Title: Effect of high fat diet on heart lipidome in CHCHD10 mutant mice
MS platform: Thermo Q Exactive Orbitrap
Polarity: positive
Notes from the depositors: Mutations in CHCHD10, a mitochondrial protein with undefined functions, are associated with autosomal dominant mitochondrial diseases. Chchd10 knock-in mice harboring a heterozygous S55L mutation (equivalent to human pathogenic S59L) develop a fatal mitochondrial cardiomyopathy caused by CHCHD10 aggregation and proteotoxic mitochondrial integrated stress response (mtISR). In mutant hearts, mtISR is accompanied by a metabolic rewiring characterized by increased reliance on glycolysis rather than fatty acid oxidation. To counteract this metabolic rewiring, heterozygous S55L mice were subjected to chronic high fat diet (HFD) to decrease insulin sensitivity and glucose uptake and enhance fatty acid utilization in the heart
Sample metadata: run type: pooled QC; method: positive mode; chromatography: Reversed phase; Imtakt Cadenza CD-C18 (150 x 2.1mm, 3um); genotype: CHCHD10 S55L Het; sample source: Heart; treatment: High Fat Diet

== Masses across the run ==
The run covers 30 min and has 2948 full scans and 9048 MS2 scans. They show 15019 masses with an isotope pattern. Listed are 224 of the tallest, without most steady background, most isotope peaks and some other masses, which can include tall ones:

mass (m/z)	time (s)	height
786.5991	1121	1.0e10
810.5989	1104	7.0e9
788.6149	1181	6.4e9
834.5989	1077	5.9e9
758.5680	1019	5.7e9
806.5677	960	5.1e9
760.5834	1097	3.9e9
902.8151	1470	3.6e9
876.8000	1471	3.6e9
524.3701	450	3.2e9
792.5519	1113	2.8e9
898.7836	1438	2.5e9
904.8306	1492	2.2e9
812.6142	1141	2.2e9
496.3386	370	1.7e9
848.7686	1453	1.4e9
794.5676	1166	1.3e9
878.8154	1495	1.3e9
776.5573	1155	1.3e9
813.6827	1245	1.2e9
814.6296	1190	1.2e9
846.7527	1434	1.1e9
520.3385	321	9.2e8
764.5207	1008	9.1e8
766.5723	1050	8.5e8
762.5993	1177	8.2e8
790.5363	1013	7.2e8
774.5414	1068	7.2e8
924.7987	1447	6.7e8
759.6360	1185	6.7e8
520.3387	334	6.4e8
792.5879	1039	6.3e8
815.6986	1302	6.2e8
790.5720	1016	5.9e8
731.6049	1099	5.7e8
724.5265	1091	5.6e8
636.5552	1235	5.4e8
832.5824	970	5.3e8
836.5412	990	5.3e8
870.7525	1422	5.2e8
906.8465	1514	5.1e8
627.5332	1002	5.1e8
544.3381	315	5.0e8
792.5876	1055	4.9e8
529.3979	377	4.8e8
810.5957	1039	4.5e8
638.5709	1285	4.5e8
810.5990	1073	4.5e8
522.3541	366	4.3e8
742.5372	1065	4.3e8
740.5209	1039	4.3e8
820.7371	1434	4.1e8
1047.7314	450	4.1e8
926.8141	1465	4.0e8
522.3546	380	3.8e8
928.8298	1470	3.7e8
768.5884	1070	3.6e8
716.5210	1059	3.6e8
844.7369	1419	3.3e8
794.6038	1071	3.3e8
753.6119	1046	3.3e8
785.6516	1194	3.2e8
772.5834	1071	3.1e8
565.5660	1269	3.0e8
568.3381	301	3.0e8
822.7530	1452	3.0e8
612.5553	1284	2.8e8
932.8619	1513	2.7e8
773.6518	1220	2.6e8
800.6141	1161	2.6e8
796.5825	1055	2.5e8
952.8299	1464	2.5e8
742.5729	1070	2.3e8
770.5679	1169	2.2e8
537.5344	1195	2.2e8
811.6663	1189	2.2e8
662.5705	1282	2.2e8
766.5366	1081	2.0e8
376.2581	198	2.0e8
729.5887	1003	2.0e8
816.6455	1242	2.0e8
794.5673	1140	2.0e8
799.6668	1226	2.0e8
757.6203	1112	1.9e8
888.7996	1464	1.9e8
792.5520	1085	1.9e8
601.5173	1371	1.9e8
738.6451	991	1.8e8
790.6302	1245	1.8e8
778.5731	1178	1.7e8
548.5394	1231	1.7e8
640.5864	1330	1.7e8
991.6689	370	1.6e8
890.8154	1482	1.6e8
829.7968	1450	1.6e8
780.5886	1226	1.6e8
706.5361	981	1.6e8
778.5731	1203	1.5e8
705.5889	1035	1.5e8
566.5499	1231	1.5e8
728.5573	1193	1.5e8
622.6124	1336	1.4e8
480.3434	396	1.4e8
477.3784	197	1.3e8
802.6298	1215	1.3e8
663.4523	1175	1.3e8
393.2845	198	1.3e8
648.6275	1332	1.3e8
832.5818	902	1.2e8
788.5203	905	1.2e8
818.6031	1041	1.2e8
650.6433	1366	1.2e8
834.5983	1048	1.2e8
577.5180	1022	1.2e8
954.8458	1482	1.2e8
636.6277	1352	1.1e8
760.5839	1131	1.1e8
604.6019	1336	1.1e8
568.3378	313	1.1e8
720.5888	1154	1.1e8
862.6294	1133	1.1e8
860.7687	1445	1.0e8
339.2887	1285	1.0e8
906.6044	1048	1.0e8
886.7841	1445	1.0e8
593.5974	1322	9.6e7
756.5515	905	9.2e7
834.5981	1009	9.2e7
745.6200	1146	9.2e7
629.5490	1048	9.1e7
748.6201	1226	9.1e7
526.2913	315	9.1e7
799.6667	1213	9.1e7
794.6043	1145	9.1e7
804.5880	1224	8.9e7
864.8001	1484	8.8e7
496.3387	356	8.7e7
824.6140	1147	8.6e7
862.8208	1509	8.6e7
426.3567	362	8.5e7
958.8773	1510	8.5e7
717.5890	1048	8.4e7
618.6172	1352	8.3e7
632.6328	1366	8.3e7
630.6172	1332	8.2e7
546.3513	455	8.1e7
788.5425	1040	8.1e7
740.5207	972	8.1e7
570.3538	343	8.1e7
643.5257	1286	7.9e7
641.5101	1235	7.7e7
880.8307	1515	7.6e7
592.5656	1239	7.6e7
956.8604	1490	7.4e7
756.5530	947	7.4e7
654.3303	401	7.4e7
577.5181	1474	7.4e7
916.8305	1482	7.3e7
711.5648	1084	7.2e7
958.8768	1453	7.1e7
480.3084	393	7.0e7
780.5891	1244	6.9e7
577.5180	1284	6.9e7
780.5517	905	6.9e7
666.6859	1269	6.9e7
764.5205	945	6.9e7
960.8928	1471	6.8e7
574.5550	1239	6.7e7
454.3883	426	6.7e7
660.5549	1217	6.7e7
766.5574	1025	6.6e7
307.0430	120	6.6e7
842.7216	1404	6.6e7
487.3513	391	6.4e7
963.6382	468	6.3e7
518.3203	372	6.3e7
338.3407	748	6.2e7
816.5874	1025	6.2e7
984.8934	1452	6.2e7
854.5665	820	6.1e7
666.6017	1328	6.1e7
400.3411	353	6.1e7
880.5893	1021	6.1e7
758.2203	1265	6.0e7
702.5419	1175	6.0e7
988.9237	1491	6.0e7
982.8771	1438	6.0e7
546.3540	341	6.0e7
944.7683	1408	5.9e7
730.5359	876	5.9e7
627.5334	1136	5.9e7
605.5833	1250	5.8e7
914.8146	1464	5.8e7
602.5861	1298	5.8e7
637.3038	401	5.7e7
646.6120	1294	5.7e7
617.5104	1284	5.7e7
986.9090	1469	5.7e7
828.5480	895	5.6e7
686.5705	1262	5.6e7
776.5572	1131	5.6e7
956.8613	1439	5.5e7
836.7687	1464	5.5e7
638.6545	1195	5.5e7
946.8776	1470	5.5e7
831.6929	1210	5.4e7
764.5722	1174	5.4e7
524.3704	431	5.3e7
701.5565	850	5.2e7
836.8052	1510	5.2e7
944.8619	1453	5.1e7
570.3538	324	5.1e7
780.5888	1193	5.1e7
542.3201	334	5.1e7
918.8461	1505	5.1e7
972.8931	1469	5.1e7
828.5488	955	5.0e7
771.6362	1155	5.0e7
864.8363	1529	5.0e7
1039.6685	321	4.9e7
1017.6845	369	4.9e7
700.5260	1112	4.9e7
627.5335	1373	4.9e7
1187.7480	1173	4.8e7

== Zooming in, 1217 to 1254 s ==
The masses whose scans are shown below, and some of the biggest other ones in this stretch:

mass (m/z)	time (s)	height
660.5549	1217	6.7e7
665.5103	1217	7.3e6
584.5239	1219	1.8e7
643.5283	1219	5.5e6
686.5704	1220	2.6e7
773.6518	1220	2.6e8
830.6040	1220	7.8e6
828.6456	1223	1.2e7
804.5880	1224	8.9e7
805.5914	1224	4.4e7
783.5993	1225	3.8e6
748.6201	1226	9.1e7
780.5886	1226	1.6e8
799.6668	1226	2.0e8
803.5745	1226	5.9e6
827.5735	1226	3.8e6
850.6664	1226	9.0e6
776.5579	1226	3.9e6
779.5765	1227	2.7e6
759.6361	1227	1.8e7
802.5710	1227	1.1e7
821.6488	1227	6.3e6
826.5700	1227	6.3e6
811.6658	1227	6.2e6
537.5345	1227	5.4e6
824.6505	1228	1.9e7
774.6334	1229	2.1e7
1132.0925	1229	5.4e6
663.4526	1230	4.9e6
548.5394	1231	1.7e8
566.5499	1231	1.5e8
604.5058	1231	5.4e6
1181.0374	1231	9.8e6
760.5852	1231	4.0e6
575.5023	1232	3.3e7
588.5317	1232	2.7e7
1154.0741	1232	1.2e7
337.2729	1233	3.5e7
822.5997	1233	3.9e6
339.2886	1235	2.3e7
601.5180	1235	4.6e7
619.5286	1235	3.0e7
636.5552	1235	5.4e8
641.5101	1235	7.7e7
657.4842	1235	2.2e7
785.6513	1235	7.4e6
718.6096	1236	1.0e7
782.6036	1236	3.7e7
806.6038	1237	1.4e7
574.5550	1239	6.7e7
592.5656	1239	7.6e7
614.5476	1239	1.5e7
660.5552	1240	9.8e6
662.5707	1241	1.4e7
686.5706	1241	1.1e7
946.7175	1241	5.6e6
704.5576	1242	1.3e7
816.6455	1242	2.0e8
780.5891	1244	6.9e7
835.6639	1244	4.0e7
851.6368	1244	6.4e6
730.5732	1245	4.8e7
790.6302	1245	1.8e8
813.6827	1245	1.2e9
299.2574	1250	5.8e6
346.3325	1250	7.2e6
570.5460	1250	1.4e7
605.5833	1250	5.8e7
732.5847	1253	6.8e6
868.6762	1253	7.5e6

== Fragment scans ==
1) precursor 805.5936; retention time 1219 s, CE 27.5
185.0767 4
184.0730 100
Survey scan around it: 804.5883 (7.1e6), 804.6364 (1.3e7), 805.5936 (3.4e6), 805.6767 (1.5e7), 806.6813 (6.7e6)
Composition C47H83NO7P+; not identified further. Confidence 0.96. Likely class: Glycerophospholipids. The selected precursor is its M+1 isotope peak. The spectrum may be mixed.

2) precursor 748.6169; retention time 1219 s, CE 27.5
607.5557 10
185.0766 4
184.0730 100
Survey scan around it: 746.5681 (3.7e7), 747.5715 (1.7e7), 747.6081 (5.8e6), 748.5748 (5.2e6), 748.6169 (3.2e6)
Ion C42H87NO7P+, likely [M+H]+ of C42H86NO7P; structure open. Confidence 0.88. Likely class: Glycerophospholipids. The spectrum may be mixed.

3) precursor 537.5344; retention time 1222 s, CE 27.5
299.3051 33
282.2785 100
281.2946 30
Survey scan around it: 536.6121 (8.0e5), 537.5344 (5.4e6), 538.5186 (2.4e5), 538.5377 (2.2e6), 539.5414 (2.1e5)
[M+H]+ of C34H68N2O2; probably N-[2-(hexadecanoylamino)ethyl]hexadecanamide, CCCCCCCCCCCCCCCC(=O)NCCNC(=O)CCCCCCCCCCCCCCC or a near isomer. Confidence 0.73. Likely class: Fatty Acyls.
Peak formulas, by exact mass:
  m/z 281.2946 C18H37N2+
  m/z 282.2785 C18H36NO+
  m/z 299.3051 C18H39N2O+

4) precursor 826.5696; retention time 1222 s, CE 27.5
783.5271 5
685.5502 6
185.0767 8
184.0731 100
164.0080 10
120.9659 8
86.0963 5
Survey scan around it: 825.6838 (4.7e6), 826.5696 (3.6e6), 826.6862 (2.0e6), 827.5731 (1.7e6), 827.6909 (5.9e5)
Best ion formula, uncertain: C44H86KNO8P+. Confidence 0.87. Likely class: Glycerophospholipids. This ion alone may not settle the call.
Peak formulas, by exact mass:
  m/z 86.0963 C5H12N+
  m/z 783.5271 C42H81KO8P+ (loss of C2H5N)

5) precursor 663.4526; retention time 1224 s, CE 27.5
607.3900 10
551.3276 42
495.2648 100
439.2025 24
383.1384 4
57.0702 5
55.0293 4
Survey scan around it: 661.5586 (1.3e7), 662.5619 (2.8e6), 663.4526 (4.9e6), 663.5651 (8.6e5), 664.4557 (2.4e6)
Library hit: Tris(2,4-di-tert-butylphenyl)phosphate; C42H63O4P; [M+H]+; CC(C)(C)c1ccc(OP(=O)(Oc2ccc(C(C)(C)C)cc2C(C)(C)C)Oc2ccc(C(C)(C)C)cc2C(C)(C)C)c(C(C)(C)C)c1.
Peak formulas, by exact mass:
  m/z 439.2025 C26H32O4P+
  m/z 495.2648 C30H40O4P+
  m/z 551.3276 C34H48O4P+
  m/z 607.3900 C38H56O4P+ (loss of C4H8)

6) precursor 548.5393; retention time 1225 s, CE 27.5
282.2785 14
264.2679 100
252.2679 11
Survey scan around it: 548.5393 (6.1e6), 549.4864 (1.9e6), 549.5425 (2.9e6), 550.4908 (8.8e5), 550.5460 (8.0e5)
[M+H-H2O]+ of Cer 18:1;O2/18:0, C36H71NO3 (rule-based lipid annotation).
Peak formulas, by exact mass:
  m/z 252.2679 C17H34N+
  m/z 264.2679 C18H34N+
  m/z 282.2785 C18H36NO+

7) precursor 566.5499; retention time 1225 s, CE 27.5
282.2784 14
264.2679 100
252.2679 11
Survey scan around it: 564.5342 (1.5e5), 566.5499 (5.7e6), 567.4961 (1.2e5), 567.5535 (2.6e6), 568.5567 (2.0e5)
Level 3: Cer 18:1;O2/18:0 | C36H71NO3 | [M+H]+.
Peak formulas, by exact mass:
  m/z 252.2679 C17H34N+
  m/z 264.2679 C18H34N+
  m/z 282.2784 C18H36NO+

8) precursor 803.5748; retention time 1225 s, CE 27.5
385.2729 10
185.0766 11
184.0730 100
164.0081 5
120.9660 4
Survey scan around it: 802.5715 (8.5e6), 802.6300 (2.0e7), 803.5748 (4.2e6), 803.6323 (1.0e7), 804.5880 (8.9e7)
Best ion formula, uncertain: C47H81NO7P+. The spectrum may be mixed.

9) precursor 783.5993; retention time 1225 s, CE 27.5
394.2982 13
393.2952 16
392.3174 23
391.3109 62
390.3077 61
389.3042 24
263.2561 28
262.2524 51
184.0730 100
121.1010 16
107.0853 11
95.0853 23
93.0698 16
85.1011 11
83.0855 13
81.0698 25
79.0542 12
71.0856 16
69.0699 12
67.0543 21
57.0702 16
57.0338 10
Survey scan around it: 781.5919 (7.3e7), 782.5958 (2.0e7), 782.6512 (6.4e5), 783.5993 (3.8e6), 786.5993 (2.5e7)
Small ions: 121.1010 C9H13+, 107.0853 C8H11+, 95.0853 C7H11+, 93.0698 C7H9+, 85.1011 C6H13+, 83.0855 C6H11+, 81.0698 C6H9+, 79.0542 C6H7+, 71.0856 C5H11+, 69.0699 C5H9+, 67.0543 C5H7+, 57.0702 C4H9+, 57.0338 C3H5O+.

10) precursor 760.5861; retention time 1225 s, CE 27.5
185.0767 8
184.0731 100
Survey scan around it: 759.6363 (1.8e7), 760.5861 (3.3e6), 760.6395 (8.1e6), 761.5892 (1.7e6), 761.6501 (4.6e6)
Ion C42H83NO8P+, likely [M+H]+ of C42H82NO8P; structure open. Confidence 0.94.

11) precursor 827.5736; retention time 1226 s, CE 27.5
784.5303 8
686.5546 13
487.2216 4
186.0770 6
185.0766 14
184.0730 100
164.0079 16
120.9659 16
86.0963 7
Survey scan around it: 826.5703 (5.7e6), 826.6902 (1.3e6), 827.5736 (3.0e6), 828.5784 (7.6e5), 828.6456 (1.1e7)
Best ion formula, uncertain: C47H82NNaO7P+. The selected precursor is its M+1 isotope peak. Confidence 0.72.

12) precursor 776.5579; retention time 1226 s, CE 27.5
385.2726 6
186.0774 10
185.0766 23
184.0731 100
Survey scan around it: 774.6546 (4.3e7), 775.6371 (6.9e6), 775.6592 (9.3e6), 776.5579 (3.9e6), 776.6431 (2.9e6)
Composition C45H79NO7P+; not identified further. Confidence 0.95. Likely class: Glycerophospholipids.
Peak formulas, by exact mass:
  m/z 385.2726 C25H37O3+

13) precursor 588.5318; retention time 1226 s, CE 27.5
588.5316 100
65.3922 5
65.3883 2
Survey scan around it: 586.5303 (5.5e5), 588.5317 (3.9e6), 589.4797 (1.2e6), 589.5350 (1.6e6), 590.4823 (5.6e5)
Elutes with scan 7, and together they fit one molecule, C36H71NO3, as [M+H]+ there and [M+Na]+ here. That would make the ion C36H71NNaO3+.

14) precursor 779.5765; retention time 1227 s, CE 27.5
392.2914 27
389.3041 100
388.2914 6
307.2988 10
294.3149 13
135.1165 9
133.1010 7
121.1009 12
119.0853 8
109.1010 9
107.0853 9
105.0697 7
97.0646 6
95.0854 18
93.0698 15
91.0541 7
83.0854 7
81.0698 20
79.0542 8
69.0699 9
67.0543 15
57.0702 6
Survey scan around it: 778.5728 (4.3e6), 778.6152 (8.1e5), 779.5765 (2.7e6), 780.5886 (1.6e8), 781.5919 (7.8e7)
Composition C45H81NO7P+; not identified further. Confidence 0.97. Likely class: Glycerophospholipids. The selected precursor is its M+1 isotope peak.

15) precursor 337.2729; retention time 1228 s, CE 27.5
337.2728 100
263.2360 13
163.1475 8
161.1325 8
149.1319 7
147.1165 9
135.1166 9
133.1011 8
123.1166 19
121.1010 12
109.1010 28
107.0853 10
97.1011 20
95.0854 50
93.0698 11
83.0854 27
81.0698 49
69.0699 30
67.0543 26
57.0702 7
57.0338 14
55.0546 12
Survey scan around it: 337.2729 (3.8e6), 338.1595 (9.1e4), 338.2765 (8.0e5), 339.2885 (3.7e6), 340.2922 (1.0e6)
Composition C21H37O3+; not identified further. Confidence 1.00.
Peak formulas, by exact mass:
  m/z 55.0546 C4H7+
  m/z 57.0338 C3H5O+
  m/z 57.0702 C4H9+
  m/z 67.0543 C5H7+
  m/z 69.0699 C5H9+
  m/z 81.0698 C6H9+
  m/z 83.0854 C6H11+
  m/z 93.0698 C7H9+
  m/z 95.0854 C7H11+
  m/z 97.1011 C7H13+
  m/z 107.0853 C8H11+
  m/z 109.1010 C8H13+
  m/z 121.1010 C9H13+
  m/z 123.1166 C9H15+
  m/z 133.1011 C10H13+
  m/z 135.1166 C10H15+
  m/z 147.1165 C11H15+
  m/z 149.1319 C11H17+
  m/z 161.1325 C12H17+
  m/z 163.1475 C12H19+
  m/z 263.2360 C18H31O+ (loss of C3H6O2)
  m/z 337.2728 C21H37O3+ precursor

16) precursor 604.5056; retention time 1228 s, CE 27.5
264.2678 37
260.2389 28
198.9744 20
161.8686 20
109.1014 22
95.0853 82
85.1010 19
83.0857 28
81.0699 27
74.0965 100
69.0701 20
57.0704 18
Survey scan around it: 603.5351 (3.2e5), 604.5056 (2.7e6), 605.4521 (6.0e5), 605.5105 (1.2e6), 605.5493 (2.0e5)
Elutes with scan 7, and together they fit one molecule, C36H71NO3, as [M+H]+ there and [M+K]+ here. A weak lead: Cer 36:1;O2, C36H71NO3, [M+K]+. This ion alone may not settle the call. Confidence 0.67.
Peak formulas, by exact mass:
  m/z 57.0704 C4H9+
  m/z 69.0701 C5H9+
  m/z 74.0965 C4H12N+
  m/z 81.0699 C6H9+
  m/z 83.0857 C6H11+
  m/z 85.1010 C6H13+
  m/z 95.0853 C7H11+
  m/z 109.1014 C8H13+
  m/z 264.2678 C18H34N+

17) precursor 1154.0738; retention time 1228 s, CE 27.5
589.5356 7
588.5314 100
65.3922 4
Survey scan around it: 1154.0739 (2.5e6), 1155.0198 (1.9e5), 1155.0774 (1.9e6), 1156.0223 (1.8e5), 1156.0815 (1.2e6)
Elutes with scan 6, and together they fit one molecule, C36H71NO3, as [M+H-H2O]+ there and [2M+Na]+ here. So this ion is probably C72H142N2NaO6+.

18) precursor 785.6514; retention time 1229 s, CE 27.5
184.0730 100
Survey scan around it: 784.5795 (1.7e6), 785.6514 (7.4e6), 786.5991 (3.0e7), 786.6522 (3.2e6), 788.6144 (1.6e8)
Ion C45H90N2O6P+, likely [M+H]+ of C45H89N2O6P; structure open. Confidence 0.92.

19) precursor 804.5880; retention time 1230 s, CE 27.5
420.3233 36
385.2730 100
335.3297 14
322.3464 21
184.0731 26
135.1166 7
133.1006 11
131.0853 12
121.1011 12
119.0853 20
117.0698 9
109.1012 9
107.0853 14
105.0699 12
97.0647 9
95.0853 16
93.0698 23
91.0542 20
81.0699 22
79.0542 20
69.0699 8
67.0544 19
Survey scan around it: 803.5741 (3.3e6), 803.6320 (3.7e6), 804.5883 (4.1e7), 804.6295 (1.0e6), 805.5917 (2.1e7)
Level 3: C47H82NO7P | [M+H]+ | PE O-42:7 or isomer. Belongs to ether phosphatidylethanolamine.
Peak formulas, by exact mass:
  m/z 91.0542 C7H7+
  m/z 93.0698 C7H9+
  m/z 95.0853 C7H11+
  m/z 97.0647 C6H9O+
  m/z 105.0699 C8H9+
  m/z 107.0853 C8H11+
  m/z 109.1012 C8H13+
  m/z 117.0698 C9H9+
  m/z 119.0853 C9H11+
  m/z 121.1011 C9H13+
  m/z 131.0853 C10H11+
  m/z 133.1006 C10H13+
  m/z 135.1166 C10H15+
  m/z 322.3464 C22H44N+
  m/z 385.2730 C25H37O3+
  m/z 420.3233 C22H47NO4P+

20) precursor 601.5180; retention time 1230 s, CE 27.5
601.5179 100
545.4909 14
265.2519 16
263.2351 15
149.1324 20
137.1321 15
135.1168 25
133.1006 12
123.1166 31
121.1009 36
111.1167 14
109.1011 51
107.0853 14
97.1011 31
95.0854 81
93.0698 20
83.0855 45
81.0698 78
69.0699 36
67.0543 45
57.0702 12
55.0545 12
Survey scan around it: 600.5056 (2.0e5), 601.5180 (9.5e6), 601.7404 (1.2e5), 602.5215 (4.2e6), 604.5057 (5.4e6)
Composition C39H69O4+; not identified further. Confidence 1.00. Likely class: Glycerolipids.
Peak formulas, by exact mass:
  m/z 55.0545 C4H7+
  m/z 57.0702 C4H9+
  m/z 67.0543 C5H7+
  m/z 69.0699 C5H9+
  m/z 81.0698 C6H9+
  m/z 83.0855 C6H11+
  m/z 93.0698 C7H9+
  m/z 95.0854 C7H11+
  m/z 97.1011 C7H13+
  m/z 107.0853 C8H11+
  m/z 109.1011 C8H13+
  m/z 111.1167 C8H15+
  m/z 121.1009 C9H13+
  m/z 123.1166 C9H15+
  m/z 133.1006 C10H13+
  m/z 135.1168 C10H15+
  m/z 137.1321 C10H17+
  m/z 149.1324 C11H17+
  m/z 265.2519 C18H33O+
  m/z 545.4909 C36H65O3+ (loss of C3H4O)
  m/z 601.5179 C39H69O4+ precursor

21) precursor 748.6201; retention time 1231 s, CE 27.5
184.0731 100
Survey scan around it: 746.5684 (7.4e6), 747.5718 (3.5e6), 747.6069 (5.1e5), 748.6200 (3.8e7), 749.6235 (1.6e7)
Likely the lipid PC O-34:0 (C42H86NO7P, [M+H]+). Confidence 0.84.

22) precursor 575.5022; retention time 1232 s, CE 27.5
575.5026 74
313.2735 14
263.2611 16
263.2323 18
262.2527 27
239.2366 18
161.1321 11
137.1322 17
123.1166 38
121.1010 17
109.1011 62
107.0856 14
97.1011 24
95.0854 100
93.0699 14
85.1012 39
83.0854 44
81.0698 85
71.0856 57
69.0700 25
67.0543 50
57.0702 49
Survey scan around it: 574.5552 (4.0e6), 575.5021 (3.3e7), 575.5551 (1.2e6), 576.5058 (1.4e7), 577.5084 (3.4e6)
Composition C37H67O4+; not identified further. Confidence 1.00. Likely class: Glycerolipids.
Peak formulas, by exact mass:
  m/z 57.0702 C4H9+
  m/z 67.0543 C5H7+
  m/z 69.0700 C5H9+
  m/z 71.0856 C5H11+
  m/z 81.0698 C6H9+
  m/z 83.0854 C6H11+
  m/z 85.1012 C6H13+
  m/z 93.0699 C7H9+
  m/z 95.0854 C7H11+
  m/z 97.1011 C7H13+
  m/z 107.0856 C8H11+
  m/z 109.1011 C8H13+
  m/z 121.1010 C9H13+
  m/z 123.1166 C9H15+
  m/z 137.1322 C10H17+
  m/z 161.1321 C12H17+
  m/z 239.2366 C16H31O+
  m/z 313.2735 C19H37O3+
  m/z 575.5026 C37H67O4+ precursor

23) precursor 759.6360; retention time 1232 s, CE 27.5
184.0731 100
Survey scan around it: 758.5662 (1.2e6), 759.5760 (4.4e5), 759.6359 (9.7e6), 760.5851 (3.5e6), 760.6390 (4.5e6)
[M+H]+ of SM 38:1;O2, C43H87N2O6P. Confidence 1.00.

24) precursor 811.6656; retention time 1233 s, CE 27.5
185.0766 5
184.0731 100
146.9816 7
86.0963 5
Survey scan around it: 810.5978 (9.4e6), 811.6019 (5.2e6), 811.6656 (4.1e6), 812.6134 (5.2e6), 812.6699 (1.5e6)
[M+H]+ of SM 42:3;O2, C47H91N2O6P. Confidence 0.99.
Peak formulas, by exact mass:
  m/z 86.0963 C5H12N+

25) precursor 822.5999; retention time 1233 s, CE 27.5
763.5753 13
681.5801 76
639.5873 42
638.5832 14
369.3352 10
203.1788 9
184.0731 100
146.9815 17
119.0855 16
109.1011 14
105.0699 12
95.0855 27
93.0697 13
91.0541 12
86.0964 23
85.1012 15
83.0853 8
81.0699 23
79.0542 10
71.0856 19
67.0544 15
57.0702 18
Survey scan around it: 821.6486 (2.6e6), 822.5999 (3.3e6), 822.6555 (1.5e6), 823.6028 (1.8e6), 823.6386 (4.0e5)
Composition C47H85NO8P+; not identified further. Confidence 0.97. Likely class: Glycerophospholipids.
Peak formulas, by exact mass:
  m/z 57.0702 C4H9+
  m/z 67.0544 C5H7+
  m/z 71.0856 C5H11+
  m/z 79.0542 C6H7+
  m/z 81.0699 C6H9+
  m/z 83.0853 C6H11+
  m/z 85.1012 C6H13+
  m/z 86.0964 C5H12N+
  m/z 91.0541 C7H7+
  m/z 93.0697 C7H9+
  m/z 95.0855 C7H11+
  m/z 105.0699 C8H9+
  m/z 109.1011 C8H13+
  m/z 119.0855 C9H11+
  m/z 203.1788 C15H23+
  m/z 369.3352 C23H45O3+
  m/z 681.5801 C45H77O4+

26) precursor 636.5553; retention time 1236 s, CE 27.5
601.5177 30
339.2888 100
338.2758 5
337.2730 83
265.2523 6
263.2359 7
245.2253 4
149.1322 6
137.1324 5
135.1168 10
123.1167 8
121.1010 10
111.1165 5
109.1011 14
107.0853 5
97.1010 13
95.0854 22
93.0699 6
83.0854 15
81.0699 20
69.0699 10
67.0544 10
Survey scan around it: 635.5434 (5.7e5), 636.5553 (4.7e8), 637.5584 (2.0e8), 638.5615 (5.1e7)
Fragments are those of a diacylglycerol. Mass fits DG 18:1_18:2, C39H70O5, as [M+NH4]+.
Peak formulas, by exact mass:
  m/z 67.0544 C5H7+
  m/z 69.0699 C5H9+
  m/z 81.0699 C6H9+
  m/z 83.0854 C6H11+
  m/z 93.0699 C7H9+
  m/z 95.0854 C7H11+
  m/z 97.1010 C7H13+
  m/z 107.0853 C8H11+
  m/z 109.1011 C8H13+
  m/z 111.1165 C8H15+
  m/z 121.1010 C9H13+
  m/z 123.1167 C9H15+
  m/z 135.1168 C10H15+
  m/z 137.1324 C10H17+
  m/z 149.1322 C11H17+
  m/z 245.2253 C18H29+
  m/z 263.2359 C18H31O+
  m/z 265.2523 C18H33O+
  m/z 337.2730 C21H37O3+
  m/z 339.2888 C21H39O3+
  m/z 601.5177 C39H69O4+ (loss of H2O + NH3)

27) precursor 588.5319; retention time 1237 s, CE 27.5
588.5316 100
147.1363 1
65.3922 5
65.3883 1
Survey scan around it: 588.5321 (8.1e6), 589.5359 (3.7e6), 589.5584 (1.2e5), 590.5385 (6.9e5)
This mass peaks at the same time as that of scan 7, and the two masses fit one molecule, C36H71NO3, as [M+H]+ there and [M+Na]+ here. The ion is then C36H71NNaO3+.

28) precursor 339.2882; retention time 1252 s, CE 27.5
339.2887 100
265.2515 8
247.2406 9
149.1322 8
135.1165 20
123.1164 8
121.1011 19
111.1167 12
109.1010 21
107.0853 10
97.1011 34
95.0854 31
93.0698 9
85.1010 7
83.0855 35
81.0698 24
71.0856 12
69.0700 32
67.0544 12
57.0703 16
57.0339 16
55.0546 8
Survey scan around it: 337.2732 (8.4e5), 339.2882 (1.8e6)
This mass peaks at the same time as that of scan 26, whose fragments include this mass, so it may be a piece formed before the scan. Without that clue: Composition C21H39O3+; not identified further. Confidence 1.00. Likely class: Glycerolipids. May be an in-source fragment.
Peak formulas, by exact mass:
  m/z 55.0546 C4H7+
  m/z 57.0339 C3H5O+
  m/z 57.0703 C4H9+
  m/z 67.0544 C5H7+
  m/z 69.0700 C5H9+
  m/z 71.0856 C5H11+
  m/z 81.0698 C6H9+
  m/z 83.0855 C6H11+
  m/z 85.1010 C6H13+
  m/z 93.0698 C7H9+
  m/z 95.0854 C7H11+
  m/z 97.1011 C7H13+
  m/z 107.0853 C8H11+
  m/z 109.1010 C8H13+
  m/z 111.1167 C8H15+
  m/z 121.1011 C9H13+
  m/z 123.1164 C9H15+
  m/z 135.1165 C10H15+
  m/z 149.1322 C11H17+
  m/z 265.2515 C18H33O+ (loss of C3H6O2)
  m/z 339.2887 C21H39O3+ precursor

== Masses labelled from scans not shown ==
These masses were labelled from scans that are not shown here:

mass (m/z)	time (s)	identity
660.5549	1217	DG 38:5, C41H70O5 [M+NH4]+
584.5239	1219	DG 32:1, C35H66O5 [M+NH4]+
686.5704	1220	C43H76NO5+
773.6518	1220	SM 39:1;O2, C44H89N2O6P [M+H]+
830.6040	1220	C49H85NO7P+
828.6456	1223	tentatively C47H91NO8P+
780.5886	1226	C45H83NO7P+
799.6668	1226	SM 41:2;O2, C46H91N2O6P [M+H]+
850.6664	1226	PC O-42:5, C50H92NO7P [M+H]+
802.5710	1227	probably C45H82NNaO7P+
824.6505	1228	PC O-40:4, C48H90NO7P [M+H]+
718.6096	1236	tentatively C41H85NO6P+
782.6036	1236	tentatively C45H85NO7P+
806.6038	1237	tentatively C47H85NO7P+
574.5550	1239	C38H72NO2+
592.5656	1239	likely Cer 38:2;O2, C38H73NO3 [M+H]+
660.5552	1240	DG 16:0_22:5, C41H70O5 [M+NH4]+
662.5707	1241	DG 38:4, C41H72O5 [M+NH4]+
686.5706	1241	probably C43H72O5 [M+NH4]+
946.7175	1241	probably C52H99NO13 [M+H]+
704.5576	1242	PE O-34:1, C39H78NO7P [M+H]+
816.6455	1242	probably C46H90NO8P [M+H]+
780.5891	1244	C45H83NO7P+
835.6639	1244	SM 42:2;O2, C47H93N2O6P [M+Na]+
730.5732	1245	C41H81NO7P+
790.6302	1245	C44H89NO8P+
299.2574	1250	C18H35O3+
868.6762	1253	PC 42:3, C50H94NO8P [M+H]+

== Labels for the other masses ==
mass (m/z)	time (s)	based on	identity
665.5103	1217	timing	probably [M+Na]+ of the molecule that gives 660.5549 (DG 38:5)
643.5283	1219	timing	probably [M+H]+ of the molecule that gives 660.5549 (DG 38:5)
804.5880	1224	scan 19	tentatively PE O-42:7 or an isomer, C47H82NO7P [M+H]+
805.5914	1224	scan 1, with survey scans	probably an isotope peak of 804.5880
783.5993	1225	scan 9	unknown
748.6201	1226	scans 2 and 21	likely PC O-34:0, C42H86NO7P [M+H]+
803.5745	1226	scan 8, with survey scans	probably an isotope peak of 802.5710
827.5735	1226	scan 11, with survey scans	probably an isotope peak of 826.5700
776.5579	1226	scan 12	C45H79NO7P+
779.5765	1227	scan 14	perhaps an isotope peak of C45H81NO7P+
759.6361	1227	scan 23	SM 38:1;O2, C43H87N2O6P [M+H]+
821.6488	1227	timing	probably [M+Na]+ of the molecule that gives 799.6668 (SM 41:2;O2)
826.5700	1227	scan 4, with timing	tentatively C44H86KNO8P+, though it may just be [M+Na]+ of the molecule that gives 804.5880 (tentatively PE O-42:7 or an isomer)
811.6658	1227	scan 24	SM 42:3;O2, C47H91N2O6P [M+H]+
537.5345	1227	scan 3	likely N-[2-(hexadecanoylamino)ethyl]hexadecanamide or an isomer, C34H68N2O2 [M+H]+, usually a lab contaminant
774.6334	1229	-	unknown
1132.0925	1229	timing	probably [2M+H]+ of the molecule that gives 566.5499 (Cer 18:1;O2/18:0)
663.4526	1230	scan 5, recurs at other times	putatively Tris(2,4-di-tert-butylphenyl)phosphate, C42H63O4P [M+H]+, usually a lab contaminant (perhaps background, or a peak's tail)
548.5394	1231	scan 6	Cer 18:1;O2/18:0, C36H71NO3 [M+H-H2O]+
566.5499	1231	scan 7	Cer 18:1;O2/18:0, C36H71NO3 [M+H]+
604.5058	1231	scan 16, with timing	probably [M+K]+ of the molecule that gives 566.5499 (Cer 18:1;O2/18:0)
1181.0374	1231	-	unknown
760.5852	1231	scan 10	probably C42H82NO8P [M+H]+
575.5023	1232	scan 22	C37H67O4+
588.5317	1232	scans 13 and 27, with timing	probably [M+Na]+ of the molecule that gives 566.5499 (Cer 18:1;O2/18:0)
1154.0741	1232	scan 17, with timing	probably [2M+Na]+ of the molecule that gives 566.5499 (Cer 18:1;O2/18:0)
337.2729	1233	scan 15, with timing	C21H37O3+, probably an in-source fragment of the molecule that gives 636.5552 (DG 18:1_18:2)
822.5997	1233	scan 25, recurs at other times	C47H85NO8P+ (perhaps background, or a peak's tail)
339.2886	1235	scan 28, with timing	C21H39O3+, probably an in-source fragment of the molecule that gives 636.5552 (DG 18:1_18:2)
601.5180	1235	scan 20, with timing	probably [M+H-H2O]+ of the molecule that gives 636.5552 (DG 18:1_18:2)
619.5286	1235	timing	probably [M+H]+ of the molecule that gives 636.5552 (DG 18:1_18:2)
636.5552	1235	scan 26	DG 18:1_18:2, C39H70O5 [M+NH4]+
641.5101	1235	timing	probably [M+Na]+ of the molecule that gives 636.5552 (DG 18:1_18:2)
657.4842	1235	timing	probably [M+K]+ of the molecule that gives 636.5552 (DG 18:1_18:2)
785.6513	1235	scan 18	probably C45H89N2O6P [M+H]+
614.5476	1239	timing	probably [M+Na]+ of the molecule that gives 592.5656 (likely Cer 38:2;O2)
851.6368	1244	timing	probably [M+K]+ of the molecule that gives 835.6639 (SM 42:2;O2)
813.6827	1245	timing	probably [M+H]+ of the molecule that gives 835.6639 (SM 42:2;O2)
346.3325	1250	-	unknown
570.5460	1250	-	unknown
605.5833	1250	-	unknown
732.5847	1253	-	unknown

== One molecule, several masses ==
- At 1217 s, 3 masses probably come from one molecule, DG 38:5 (C41H70O5): 660.5549 [M+NH4]+, 643.5283 [M+H]+ and 665.5103 [M+Na]+.
- At 1226 s, 2 masses probably come from one molecule, SM 41:2;O2 (C46H91N2O6P): 799.6668 [M+H]+ and 821.6488 [M+Na]+.
- At 1231 s, 5 masses probably come from one molecule, Cer 18:1;O2/18:0 (C36H71NO3): 566.5499 [M+H]+, 588.5317 [M+Na]+, 604.5058 [M+K]+, 1132.0925 [2M+H]+ and 1154.0741 [2M+Na]+.
- At 1235 s, 7 masses probably come from one molecule, DG 18:1_18:2 (C39H70O5): 636.5552 [M+NH4]+, 619.5286 [M+H]+, 641.5101 [M+Na]+, 657.4842 [M+K]+, 601.5180 [M+H-H2O]+, 337.2729 fragment and 339.2886 fragment.
- At 1239 s, 2 masses probably come from one molecule, likely Cer 38:2;O2 (C38H73NO3): 592.5656 [M+H]+ and 614.5476 [M+Na]+.
- At 1244 s, 3 masses probably come from one molecule, SM 42:2;O2 (C47H93N2O6P): 835.6639 [M+Na]+, 813.6827 [M+H]+ and 851.6368 [M+K]+.